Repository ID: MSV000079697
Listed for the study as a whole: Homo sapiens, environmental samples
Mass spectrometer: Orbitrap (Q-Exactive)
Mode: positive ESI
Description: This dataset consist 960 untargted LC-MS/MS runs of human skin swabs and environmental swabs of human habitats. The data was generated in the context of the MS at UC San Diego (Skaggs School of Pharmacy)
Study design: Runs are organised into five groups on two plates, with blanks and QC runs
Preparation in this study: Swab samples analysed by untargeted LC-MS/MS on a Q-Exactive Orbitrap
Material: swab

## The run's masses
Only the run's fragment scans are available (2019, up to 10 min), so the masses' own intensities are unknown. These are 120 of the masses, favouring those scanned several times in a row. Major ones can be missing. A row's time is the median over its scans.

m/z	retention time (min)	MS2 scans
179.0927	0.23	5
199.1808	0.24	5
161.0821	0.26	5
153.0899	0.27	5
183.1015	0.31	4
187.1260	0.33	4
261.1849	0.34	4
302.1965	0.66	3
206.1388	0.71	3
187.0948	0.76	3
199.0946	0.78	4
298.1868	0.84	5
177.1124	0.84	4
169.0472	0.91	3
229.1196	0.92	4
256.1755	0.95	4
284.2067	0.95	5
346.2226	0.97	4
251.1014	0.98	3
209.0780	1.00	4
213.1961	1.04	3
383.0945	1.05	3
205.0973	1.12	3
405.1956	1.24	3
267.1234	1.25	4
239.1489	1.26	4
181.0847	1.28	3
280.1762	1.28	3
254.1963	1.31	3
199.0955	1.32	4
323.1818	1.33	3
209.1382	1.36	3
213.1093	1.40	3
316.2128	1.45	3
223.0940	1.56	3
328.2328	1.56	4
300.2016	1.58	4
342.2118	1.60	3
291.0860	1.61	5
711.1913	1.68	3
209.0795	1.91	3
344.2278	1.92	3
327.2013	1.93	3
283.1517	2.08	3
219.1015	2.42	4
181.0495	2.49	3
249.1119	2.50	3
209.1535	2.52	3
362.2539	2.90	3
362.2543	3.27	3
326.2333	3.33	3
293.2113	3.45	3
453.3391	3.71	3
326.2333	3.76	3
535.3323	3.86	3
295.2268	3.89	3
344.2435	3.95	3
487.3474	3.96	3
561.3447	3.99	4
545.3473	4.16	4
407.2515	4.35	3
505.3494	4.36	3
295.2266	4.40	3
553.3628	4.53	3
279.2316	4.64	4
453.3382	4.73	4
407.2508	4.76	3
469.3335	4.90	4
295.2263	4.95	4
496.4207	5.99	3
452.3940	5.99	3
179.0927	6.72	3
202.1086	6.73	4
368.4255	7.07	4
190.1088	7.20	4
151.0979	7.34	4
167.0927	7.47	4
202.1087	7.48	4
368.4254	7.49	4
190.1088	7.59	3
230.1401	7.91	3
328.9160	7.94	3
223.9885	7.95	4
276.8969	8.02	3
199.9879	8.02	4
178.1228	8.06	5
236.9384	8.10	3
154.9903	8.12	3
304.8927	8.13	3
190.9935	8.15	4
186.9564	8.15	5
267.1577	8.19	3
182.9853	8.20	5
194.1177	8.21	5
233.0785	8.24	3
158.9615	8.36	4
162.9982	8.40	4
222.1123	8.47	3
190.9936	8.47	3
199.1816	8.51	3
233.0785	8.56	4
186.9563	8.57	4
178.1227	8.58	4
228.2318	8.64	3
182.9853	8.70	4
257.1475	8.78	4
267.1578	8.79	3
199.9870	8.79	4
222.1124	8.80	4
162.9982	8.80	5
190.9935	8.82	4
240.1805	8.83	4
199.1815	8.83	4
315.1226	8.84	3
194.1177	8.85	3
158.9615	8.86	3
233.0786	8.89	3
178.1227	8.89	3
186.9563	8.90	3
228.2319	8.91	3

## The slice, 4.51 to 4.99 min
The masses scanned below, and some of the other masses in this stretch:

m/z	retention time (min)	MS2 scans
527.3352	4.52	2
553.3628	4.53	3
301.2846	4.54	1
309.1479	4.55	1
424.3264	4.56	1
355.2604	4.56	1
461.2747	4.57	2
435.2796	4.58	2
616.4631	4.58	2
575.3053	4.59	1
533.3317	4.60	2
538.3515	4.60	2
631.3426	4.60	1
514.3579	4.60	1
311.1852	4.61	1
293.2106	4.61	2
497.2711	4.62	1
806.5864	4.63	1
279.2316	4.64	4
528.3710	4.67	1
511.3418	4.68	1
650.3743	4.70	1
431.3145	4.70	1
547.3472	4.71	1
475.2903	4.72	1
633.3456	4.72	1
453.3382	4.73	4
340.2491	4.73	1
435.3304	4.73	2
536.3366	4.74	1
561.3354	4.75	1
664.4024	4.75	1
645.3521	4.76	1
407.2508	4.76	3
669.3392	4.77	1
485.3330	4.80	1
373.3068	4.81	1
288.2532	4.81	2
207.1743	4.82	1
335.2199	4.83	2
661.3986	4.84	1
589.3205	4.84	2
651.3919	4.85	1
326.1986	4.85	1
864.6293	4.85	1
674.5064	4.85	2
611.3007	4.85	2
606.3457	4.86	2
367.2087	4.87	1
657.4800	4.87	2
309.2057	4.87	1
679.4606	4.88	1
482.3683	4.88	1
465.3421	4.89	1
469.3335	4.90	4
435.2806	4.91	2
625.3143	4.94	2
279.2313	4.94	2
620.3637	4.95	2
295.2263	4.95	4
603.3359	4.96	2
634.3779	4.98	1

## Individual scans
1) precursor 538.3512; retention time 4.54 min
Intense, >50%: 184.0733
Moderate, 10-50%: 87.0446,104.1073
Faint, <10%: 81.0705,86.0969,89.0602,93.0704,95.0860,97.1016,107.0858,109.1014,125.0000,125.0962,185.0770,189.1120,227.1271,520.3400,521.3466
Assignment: Tentatively the lipid LPC 18:1;O (C26H52NO8P, [M+H]+). Confidence 0.57.
Peak assignments:
520.3400 C26H51NO7P+
184.0733 C5H15NO4P+
125.0962 C8H13O+
125.0000 C2H6O4P+
109.1014 C8H13+
107.0858 C8H11+
104.1073 C5H14NO+
97.1016 C7H13+
95.0860 C7H11+
93.0704 C7H9+
89.0602 C4H9O2+
87.0446 C4H7O2+
86.0969 C5H12N+
81.0705 C6H9+

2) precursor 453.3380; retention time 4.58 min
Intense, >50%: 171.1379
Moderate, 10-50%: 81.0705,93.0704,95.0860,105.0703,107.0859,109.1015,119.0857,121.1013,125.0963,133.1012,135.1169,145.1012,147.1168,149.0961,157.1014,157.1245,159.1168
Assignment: Ion formula probably C30H45O3+. A better scan would help confirm this. Confidence 0.83.
Peak assignments:
171.1379 C10H19O2+
159.1168 C12H15+
157.1014 C12H13+
149.0961 C10H13O+
147.1168 C11H15+
145.1012 C11H13+
135.1169 C10H15+
125.0963 C8H13O+
121.1013 C9H13+
119.0857 C9H11+
109.1015 C8H13+
107.0859 C8H11+
105.0703 C8H9+
95.0860 C7H11+
93.0704 C7H9+
81.0705 C6H9+

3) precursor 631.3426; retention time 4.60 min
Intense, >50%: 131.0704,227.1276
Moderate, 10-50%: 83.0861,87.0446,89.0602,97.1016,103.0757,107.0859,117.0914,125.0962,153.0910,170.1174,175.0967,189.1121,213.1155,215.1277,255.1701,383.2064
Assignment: Small ions: 131.0704 C6H11O3+, 125.0962 C8H13O+, 117.0914 C6H13O2+, 107.0859 C8H11+, 103.0757 C5H11O2+, 97.1016 C7H13+, 89.0602 C4H9O2+, 87.0446 C4H7O2+, 83.0861 C6H11+. Possible markers: 89.0602 (polyethylene glycol unit). Tentative formulas, best first: C30H51N2O12+ 0.21. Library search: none.

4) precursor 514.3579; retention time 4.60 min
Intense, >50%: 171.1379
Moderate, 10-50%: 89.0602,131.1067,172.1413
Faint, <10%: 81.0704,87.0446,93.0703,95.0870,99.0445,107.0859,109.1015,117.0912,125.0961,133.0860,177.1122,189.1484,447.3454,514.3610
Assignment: [M+NH4]+ of C24H48O10; best candidate, uncertain: CCCCCCCC(=O)OCCOCCOCCOCCOCCOCCOCCOCCO. A better scan would help confirm this. Confidence 0.62.
Chance of each structure for C24H48O10 [M+NH4]+:
CCCCCCCC(=O)OCCOCCOCCOCCOCCOCCOCCOCCO (0.62)
other (0.38)
Peak assignments:
514.3610 C24H52NO10+ precursor
171.1379 C10H19O2+
131.1067 C7H15O2+
89.0602 C4H9O2+

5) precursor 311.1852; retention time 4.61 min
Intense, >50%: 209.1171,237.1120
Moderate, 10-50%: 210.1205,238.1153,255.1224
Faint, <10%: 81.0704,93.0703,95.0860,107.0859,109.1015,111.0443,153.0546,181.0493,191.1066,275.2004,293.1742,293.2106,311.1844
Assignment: Ion C17H27O5+, likely [M+H]+ of C17H26O5; structure open. Confidence 0.89.
Peak assignments:
311.1844 C17H27O5+ precursor
293.1742 C17H25O4+
255.1224 C13H19O5+
237.1120 C13H17O4+
209.1171 C12H17O3+
191.1066 C12H15O2+
181.0493 C9H9O4+
153.0546 C8H9O3+
111.0443 C6H7O2+
109.1015 C8H13+
107.0859 C8H11+
95.0860 C7H11+
93.0703 C7H9+
81.0704 C6H9+

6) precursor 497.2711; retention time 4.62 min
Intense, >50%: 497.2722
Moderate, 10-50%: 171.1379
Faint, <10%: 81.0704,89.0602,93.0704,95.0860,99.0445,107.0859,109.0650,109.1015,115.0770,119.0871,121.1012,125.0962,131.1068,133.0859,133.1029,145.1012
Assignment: Ion C24H42NaO9+, likely [M+Na]+ of C24H42O9; structure open. Another ion of the same compound would help confirm this. Confidence 0.71.
Peak assignments:
497.2722 C24H42NaO9+ precursor
171.1379 C10H19O2+
145.1012 C11H13+
131.1068 C7H15O2+
125.0962 C8H13O+
121.1012 C9H13+
109.1015 C8H13+
109.0650 C7H9O+
107.0859 C8H11+
99.0445 C5H7O2+
95.0860 C7H11+
93.0704 C7H9+
89.0602 C4H9O2+
81.0704 C6H9+

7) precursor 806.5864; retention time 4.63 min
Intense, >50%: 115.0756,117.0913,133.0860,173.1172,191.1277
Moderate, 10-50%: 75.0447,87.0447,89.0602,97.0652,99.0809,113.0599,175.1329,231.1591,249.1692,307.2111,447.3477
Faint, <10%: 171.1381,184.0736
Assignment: Ion C39H84NO15+, likely [M+NH4]+ of C39H80O15; structure open. Confidence 0.74.
Peak assignments:
307.2111 C15H31O6+
249.1692 C12H25O5+
231.1591 C12H23O4+
191.1277 C9H19O4+
175.1329 C9H19O3+
173.1172 C9H17O3+
171.1381 C10H19O2+
117.0913 C6H13O2+
115.0756 C6H11O2+
113.0599 C6H9O2+
99.0809 C6H11O+
97.0652 C6H9O+
89.0602 C4H9O2+
87.0447 C4H7O2+
75.0447 C3H7O2+

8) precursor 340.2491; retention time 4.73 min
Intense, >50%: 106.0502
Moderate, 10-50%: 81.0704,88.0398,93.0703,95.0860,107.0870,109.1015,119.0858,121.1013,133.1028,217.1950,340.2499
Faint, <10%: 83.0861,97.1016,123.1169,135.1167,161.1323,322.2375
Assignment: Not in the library, but it fragments like FA 18:2 amide of serine offset by -28.0313 = -C2H4. Likely C19H33NO4, observed as [M+H]+. Most simply C2H4 fewer (chain two carbons shorter), position undetermined. The formula is firmer than the structure.
Peak assignments:
340.2499 C19H34NO4+ precursor
322.2375 C19H32NO3+
217.1950 C16H25+
161.1323 C12H17+
135.1167 C10H15+
123.1169 C9H15+
121.1013 C9H13+
119.0858 C9H11+
109.1015 C8H13+
106.0502 C3H8NO3+
97.1016 C7H13+
95.0860 C7H11+
93.0703 C7H9+
88.0398 C3H6NO2+
83.0861 C6H11+
81.0704 C6H9+

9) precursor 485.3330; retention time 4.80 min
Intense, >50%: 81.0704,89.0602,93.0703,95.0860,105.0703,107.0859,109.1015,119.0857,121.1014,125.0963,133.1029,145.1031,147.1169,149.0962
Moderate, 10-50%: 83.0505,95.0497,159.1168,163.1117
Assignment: Small ions: 159.1168 C12H15+, 149.0962 C10H13O+, 147.1169 C11H15+, 125.0963 C8H13O+, 121.1014 C9H13+, 119.0857 C9H11+, 109.1015 C8H13+, 107.0859 C8H11+, 105.0703 C8H9+, 95.0860 C7H11+, 95.0497 C6H7O+, 93.0703 C7H9+, 89.0602 C4H9O2+, 81.0704 C6H9+. Possible markers: 89.0602 (polyethylene glycol unit). Formula: undetermined. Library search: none.

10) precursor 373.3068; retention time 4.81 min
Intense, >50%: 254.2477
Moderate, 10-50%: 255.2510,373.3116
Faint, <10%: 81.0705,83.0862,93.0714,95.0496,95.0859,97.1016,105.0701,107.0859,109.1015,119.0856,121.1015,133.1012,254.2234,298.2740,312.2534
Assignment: Ion C20H41N2O4+, likely [M+H]+ of C20H40N2O4; structure open. Confidence 0.95. Likely class: Carboxylic acids and derivatives.
Chance of each structure for C20H40N2O4 [M+H]+:
CCCCCCCCCCCCCC(=O)NCCN(CCO)CC(=O)O (0.51)
other (0.49)
Peak assignments:
254.2477 C16H32NO+

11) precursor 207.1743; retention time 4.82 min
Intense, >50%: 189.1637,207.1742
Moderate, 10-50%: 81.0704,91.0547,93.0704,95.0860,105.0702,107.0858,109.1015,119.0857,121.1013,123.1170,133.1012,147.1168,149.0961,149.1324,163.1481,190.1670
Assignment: The ion is C14H23O+. Confidence 1.00.
Peak assignments:
207.1742 C14H23O+ precursor
189.1637 C14H21+
163.1481 C12H19+
149.1324 C11H17+
149.0961 C10H13O+
147.1168 C11H15+
123.1170 C9H15+
121.1013 C9H13+
119.0857 C9H11+
109.1015 C8H13+
107.0858 C8H11+
105.0702 C8H9+
95.0860 C7H11+
93.0704 C7H9+
91.0547 C7H7+
81.0704 C6H9+

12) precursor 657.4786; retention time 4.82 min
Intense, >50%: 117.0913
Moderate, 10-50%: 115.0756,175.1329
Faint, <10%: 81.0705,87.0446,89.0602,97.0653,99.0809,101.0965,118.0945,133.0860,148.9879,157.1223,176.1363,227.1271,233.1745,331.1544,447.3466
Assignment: Likely PPG (11), CC(O)COC(C)COC(C)COC(C)COC(C)COC(C)COC(C)COC(C)COC(C)COC(C)COC(C)CO (C33H68O12, [M+H]+). Confidence 0.82. Likely class: Organooxygen compounds. A better scan would help confirm this.
Chance of each structure for C33H68O12 [M+H]+:
PPG (11), CC(O)COC(C)COC(C)COC(C)COC(C)COC(C)COC(C)COC(C)COC(C)COC(C)COC(C)CO (0.82)
other (0.18)
Peak assignments:
233.1745 C12H25O4+
175.1329 C9H19O3+
157.1223 C9H17O2+
117.0913 C6H13O2+
115.0756 C6H11O2+
101.0965 C6H13O+
99.0809 C6H11O+

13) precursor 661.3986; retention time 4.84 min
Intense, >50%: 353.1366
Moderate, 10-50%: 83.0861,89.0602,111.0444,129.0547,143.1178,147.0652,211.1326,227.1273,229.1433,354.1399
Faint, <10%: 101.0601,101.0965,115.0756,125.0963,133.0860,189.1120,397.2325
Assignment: Small ions: 129.0547 C6H9O3+, 125.0963 C8H13O+, 115.0756 C6H11O2+, 111.0444 C6H7O2+, 101.0965 C6H13O+, 101.0601 C5H9O2+, 89.0602 C4H9O2+, 83.0861 C6H11+. Formula: undetermined. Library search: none.

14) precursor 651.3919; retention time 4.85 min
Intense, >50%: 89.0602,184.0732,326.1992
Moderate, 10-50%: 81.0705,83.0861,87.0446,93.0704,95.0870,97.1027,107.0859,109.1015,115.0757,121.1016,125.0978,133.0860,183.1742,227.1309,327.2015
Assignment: The ion at 326.1992 would be the monomer if this is a proton-bound dimer. Small ions: 121.1016 C9H13+, 115.0757 C6H11O2+, 109.1015 C8H13+, 107.0859 C8H11+, 93.0704 C7H9+, 89.0602 C4H9O2+, 87.0446 C4H7O2+, 83.0861 C6H11+, 81.0705 C6H9+. Possible markers: 89.0602 (polyethylene glycol unit). Formula: undetermined. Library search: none.

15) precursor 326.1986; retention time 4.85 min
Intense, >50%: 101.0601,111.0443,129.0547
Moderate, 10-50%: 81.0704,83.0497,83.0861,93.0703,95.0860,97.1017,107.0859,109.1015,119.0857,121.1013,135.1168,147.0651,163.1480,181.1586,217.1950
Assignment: Small ions: 163.1480 C12H19+, 135.1168 C10H15+, 121.1013 C9H13+, 119.0857 C9H11+, 111.0443 C6H7O2+, 109.1015 C8H13+, 107.0859 C8H11+, 101.0601 C5H9O2+, 97.1017 C7H13+, 95.0860 C7H11+, 93.0703 C7H9+, 83.0861 C6H11+, 83.0497 C5H7O+, 81.0704 C6H9+. Tentative formulas, best first: C14H32NO5S+ 0.44. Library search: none.

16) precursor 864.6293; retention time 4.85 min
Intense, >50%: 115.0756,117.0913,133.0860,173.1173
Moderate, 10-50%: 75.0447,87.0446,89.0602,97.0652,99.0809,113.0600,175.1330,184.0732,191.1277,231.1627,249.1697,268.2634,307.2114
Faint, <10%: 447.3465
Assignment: Ion formula probably C42H90NO16+. Confidence 0.74.
Peak assignments:
447.3465 C28H47O4+
307.2114 C15H31O6+
268.2634 C17H34NO+
249.1697 C12H25O5+
231.1627 C15H21NO+•
191.1277 C9H19O4+
175.1330 C9H19O3+
173.1173 C9H17O3+
117.0913 C6H13O2+
115.0756 C6H11O2+
113.0600 C6H9O2+
99.0809 C6H11O+
97.0652 C6H9O+
89.0602 C4H9O2+
87.0446 C4H7O2+
75.0447 C3H7O2+

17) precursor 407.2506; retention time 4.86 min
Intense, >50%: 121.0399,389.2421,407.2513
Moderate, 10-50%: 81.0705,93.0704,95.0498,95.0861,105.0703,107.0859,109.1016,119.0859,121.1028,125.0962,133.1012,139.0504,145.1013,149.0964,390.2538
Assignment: Precursor loses H2O to 389.2421. Small ions: 149.0964 C10H13O+, 145.1013 C11H13+, 139.0504 C6H7N2O2+, 125.0962 C8H13O+, 119.0859 C9H11+, 109.1016 C8H13+, 107.0859 C8H11+, 105.0703 C8H9+, 95.0861 C7H11+, 95.0498 C6H7O+, 93.0704 C7H9+, 81.0705 C6H9+. Formula: undetermined. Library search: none.

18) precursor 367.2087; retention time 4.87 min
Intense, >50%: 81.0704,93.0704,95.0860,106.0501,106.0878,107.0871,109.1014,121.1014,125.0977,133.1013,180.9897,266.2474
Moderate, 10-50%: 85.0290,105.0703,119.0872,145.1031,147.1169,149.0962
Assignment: Small ions: 149.0962 C10H13O+, 147.1169 C11H15+, 121.1014 C9H13+, 109.1014 C8H13+, 106.0501 C3H8NO3+, 105.0703 C8H9+, 95.0860 C7H11+, 93.0704 C7H9+, 85.0290 C4H5O2+, 81.0704 C6H9+. Formula: undetermined. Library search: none.

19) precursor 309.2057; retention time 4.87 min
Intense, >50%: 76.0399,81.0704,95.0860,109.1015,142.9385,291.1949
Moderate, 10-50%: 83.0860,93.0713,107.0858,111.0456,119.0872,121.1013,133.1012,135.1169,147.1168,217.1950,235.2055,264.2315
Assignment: The ion is C18H29O4+. Confidence 1.00.
Peak assignments:
291.1949 C18H27O3+
235.2055 C16H27O+
217.1950 C16H25+
147.1168 C11H15+
135.1169 C10H15+
121.1013 C9H13+
109.1015 C8H13+
107.0858 C8H11+
95.0860 C7H11+
83.0860 C6H11+
81.0704 C6H9+

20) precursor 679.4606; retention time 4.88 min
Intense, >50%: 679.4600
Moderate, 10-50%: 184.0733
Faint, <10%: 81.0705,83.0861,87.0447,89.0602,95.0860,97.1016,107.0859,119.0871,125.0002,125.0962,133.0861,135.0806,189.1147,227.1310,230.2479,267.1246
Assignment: Comes out with scan 12, and the two masses fit one molecule, C33H68O12, as [M+H]+ there and [M+Na]+ here. Without that clue: Small ions: 135.0806 C9H11O+, 125.0962 C8H13O+, 107.0859 C8H11+, 97.1016 C7H13+, 95.0860 C7H11+, 89.0602 C4H9O2+, 87.0447 C4H7O2+, 83.0861 C6H11+, 81.0705 C6H9+. Possible markers: 89.0602 (polyethylene glycol unit). Formula: undetermined. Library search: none.

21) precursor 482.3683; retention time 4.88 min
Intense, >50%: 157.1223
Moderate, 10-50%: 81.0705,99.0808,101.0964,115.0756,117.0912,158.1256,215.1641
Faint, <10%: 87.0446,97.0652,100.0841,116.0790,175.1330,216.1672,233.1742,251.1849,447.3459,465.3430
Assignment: Ion C24H52NO8+, likely [M+NH4]+ of C24H48O8; structure open. Confidence 0.98.
Chance of each structure for C24H48O8 [M+NH4]+:
C=CCOCC(C)OCC(C)OCC(C)OCC(C)OCC(C)OCC(C)OCC(C)O (in silico) (0.16)
1,5,9,13,17,21,25,29-octaoxacyclodotriacontane, C1COCCCOCCCOCCCOCCCOCCCOCCCOCCCOC1 (0.05)
CCC(C)(C)C(=O)OCCCOCCCOCCCOCCCOCCCOCCCO (0.05)
other (0.74)
Peak assignments:
465.3430 C24H49O8+
215.1641 C12H23O3+
175.1330 C9H19O3+
157.1223 C9H17O2+
117.0912 C6H13O2+
115.0756 C6H11O2+
101.0964 C6H13O+
99.0808 C6H11O+
97.0652 C6H9O+
81.0705 C6H9+

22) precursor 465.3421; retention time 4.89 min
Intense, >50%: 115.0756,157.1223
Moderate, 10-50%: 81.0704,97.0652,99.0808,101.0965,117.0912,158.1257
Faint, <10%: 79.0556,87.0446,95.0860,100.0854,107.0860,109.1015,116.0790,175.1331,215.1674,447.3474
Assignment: Comes out with scan 21, and the two masses fit one molecule, C24H48O8, as [M+NH4]+ there and [M+H]+ here. That would make the ion C24H49O8+.
Chance of each structure for C24H48O8 [M+H]+:
C=CCOCC(C)OCC(C)OCC(C)OCC(C)OCC(C)OCC(C)OCC(C)O (in silico) (0.16)
CCC(C)(C)C(=O)OCC(C)OCC(C)OCC(C)OCC(C)OCC(C)OCC(C)O (0.03)
other (0.81)
Peak assignments:
175.1331 C9H19O3+
157.1223 C9H17O2+
117.0912 C6H13O2+
115.0756 C6H11O2+
101.0965 C6H13O+
99.0808 C6H11O+
97.0652 C6H9O+
87.0446 C4H7O2+
81.0704 C6H9+

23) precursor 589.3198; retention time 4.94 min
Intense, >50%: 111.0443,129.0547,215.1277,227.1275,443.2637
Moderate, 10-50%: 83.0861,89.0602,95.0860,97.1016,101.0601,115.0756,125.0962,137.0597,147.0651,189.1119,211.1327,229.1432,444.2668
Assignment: Precursor loses C6H10O4 to 443.2637. Tentative formulas, best first: C33H49O7S+ 0.53; C29H49O12+ 0.40. If right, neutral C33H48O7S, [M+H]+. Under C33H49O7S+: fragments: 443.2637 C27H39O3S+, 229.1432 C12H21O4+, 227.1275 C12H19O4+, 215.1277 C11H19O4+, 211.1327 C12H19O3+, 189.1119 C9H17O4+, 147.0651 C6H11O4+, 137.0597 C8H9O2+, 129.0547 C6H9O3+, 125.0962 C8H13O+, 115.0756 C6H11O2+, 111.0443 C6H7O2+, 101.0601 C5H9O2+, 97.1016 C7H13+, 95.0860 C7H11+, 83.0861 C6H11+. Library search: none.

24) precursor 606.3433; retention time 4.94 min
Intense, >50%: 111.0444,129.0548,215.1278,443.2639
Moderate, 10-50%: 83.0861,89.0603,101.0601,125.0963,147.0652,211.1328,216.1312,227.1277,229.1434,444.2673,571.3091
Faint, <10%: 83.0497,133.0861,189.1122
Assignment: Precursor loses H2O + NH3 to 571.3091. Small ions: 129.0548 C6H9O3+, 125.0963 C8H13O+, 111.0444 C6H7O2+, 101.0601 C5H9O2+, 89.0603 C4H9O2+, 83.0861 C6H11+, 83.0497 C5H7O+. Possible markers: 89.0603 (polyethylene glycol unit). Formula: undetermined. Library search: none.

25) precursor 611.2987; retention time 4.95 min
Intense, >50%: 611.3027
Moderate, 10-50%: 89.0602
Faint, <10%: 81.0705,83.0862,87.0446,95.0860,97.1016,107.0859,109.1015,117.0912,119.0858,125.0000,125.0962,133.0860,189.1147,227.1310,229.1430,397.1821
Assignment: Small ions: 125.0962 C8H13O+, 119.0858 C9H11+, 117.0912 C6H13O2+, 109.1015 C8H13+, 107.0859 C8H11+, 97.1016 C7H13+, 95.0860 C7H11+, 89.0602 C4H9O2+, 87.0446 C4H7O2+, 83.0862 C6H11+, 81.0705 C6H9+. Possible markers: 89.0602 (polyethylene glycol unit). Formula: undetermined. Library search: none.

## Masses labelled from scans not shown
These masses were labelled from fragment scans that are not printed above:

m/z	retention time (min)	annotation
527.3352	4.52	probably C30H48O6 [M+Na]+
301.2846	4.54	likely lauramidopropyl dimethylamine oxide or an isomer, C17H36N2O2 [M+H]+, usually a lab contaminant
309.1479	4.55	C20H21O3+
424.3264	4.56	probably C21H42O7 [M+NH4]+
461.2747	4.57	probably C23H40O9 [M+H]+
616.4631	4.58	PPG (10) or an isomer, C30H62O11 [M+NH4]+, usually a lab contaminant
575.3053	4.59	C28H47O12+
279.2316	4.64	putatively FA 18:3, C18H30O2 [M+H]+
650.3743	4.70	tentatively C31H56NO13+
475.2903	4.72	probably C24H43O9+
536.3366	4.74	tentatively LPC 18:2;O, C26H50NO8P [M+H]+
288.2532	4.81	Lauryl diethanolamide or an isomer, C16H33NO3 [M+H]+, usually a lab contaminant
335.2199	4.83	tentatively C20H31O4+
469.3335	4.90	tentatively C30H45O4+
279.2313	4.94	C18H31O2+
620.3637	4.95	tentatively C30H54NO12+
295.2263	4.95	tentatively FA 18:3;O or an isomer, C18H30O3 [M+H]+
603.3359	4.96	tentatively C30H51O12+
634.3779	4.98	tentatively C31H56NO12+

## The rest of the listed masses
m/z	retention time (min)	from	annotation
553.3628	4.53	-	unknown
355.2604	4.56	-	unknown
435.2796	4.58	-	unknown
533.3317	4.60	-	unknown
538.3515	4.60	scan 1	tentatively LPC 18:1;O, C26H52NO8P [M+H]+
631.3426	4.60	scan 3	unknown
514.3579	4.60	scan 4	tentatively CCCCCCCC(=O)OCCOCCOCCOCCOCCOCCOCCOCCO, C24H48O10 [M+NH4]+, usually a lab contaminant
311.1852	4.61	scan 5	probably C17H26O5 [M+H]+
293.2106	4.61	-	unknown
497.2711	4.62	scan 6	probably C24H42O9 [M+Na]+
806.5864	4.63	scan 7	probably C39H80O15 [M+NH4]+
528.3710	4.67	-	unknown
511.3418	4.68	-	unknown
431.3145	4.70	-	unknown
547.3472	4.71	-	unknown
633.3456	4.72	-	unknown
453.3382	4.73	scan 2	tentatively C30H45O3+
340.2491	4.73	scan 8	probably C19H33NO4 [M+H]+
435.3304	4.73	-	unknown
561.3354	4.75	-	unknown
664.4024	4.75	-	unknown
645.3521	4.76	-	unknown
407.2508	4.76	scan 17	unknown
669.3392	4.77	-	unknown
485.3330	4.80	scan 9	unknown
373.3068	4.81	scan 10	probably C20H40N2O4 [M+H]+
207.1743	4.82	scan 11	C14H23O+
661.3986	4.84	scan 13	unknown
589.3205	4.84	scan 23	unknown
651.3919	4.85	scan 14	unknown
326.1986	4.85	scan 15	unknown
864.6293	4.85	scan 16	tentatively C42H90NO16+
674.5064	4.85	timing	probably [M+NH4]+ of the molecule that gives 657.4800 (likely PPG (11)), usually a lab contaminant
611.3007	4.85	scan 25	unknown
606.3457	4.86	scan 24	unknown
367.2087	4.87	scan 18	unknown
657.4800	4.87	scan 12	likely PPG (11), C33H68O12 [M+H]+, usually a lab contaminant
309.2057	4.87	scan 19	C18H29O4+
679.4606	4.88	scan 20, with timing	probably [M+Na]+ of the molecule that gives 657.4800 (likely PPG (11)), usually a lab contaminant
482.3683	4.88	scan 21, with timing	probably [M+NH4]+ of the molecule that gives 465.3421 (C24H48O8)
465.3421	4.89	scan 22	probably C24H48O8 [M+H]+
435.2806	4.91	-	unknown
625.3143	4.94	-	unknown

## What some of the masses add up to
- At 4.87 min, 3 masses probably come from one molecule, likely PPG (11) (C33H68O12), usually a lab contaminant: 657.4800 [M+H]+, 679.4606 [M+Na]+ and 674.5064 [M+NH4]+.
- At 4.89 min, 2 masses probably come from one molecule, C24H48O8: 465.3421 [M+H]+ and 482.3683 [M+NH4]+.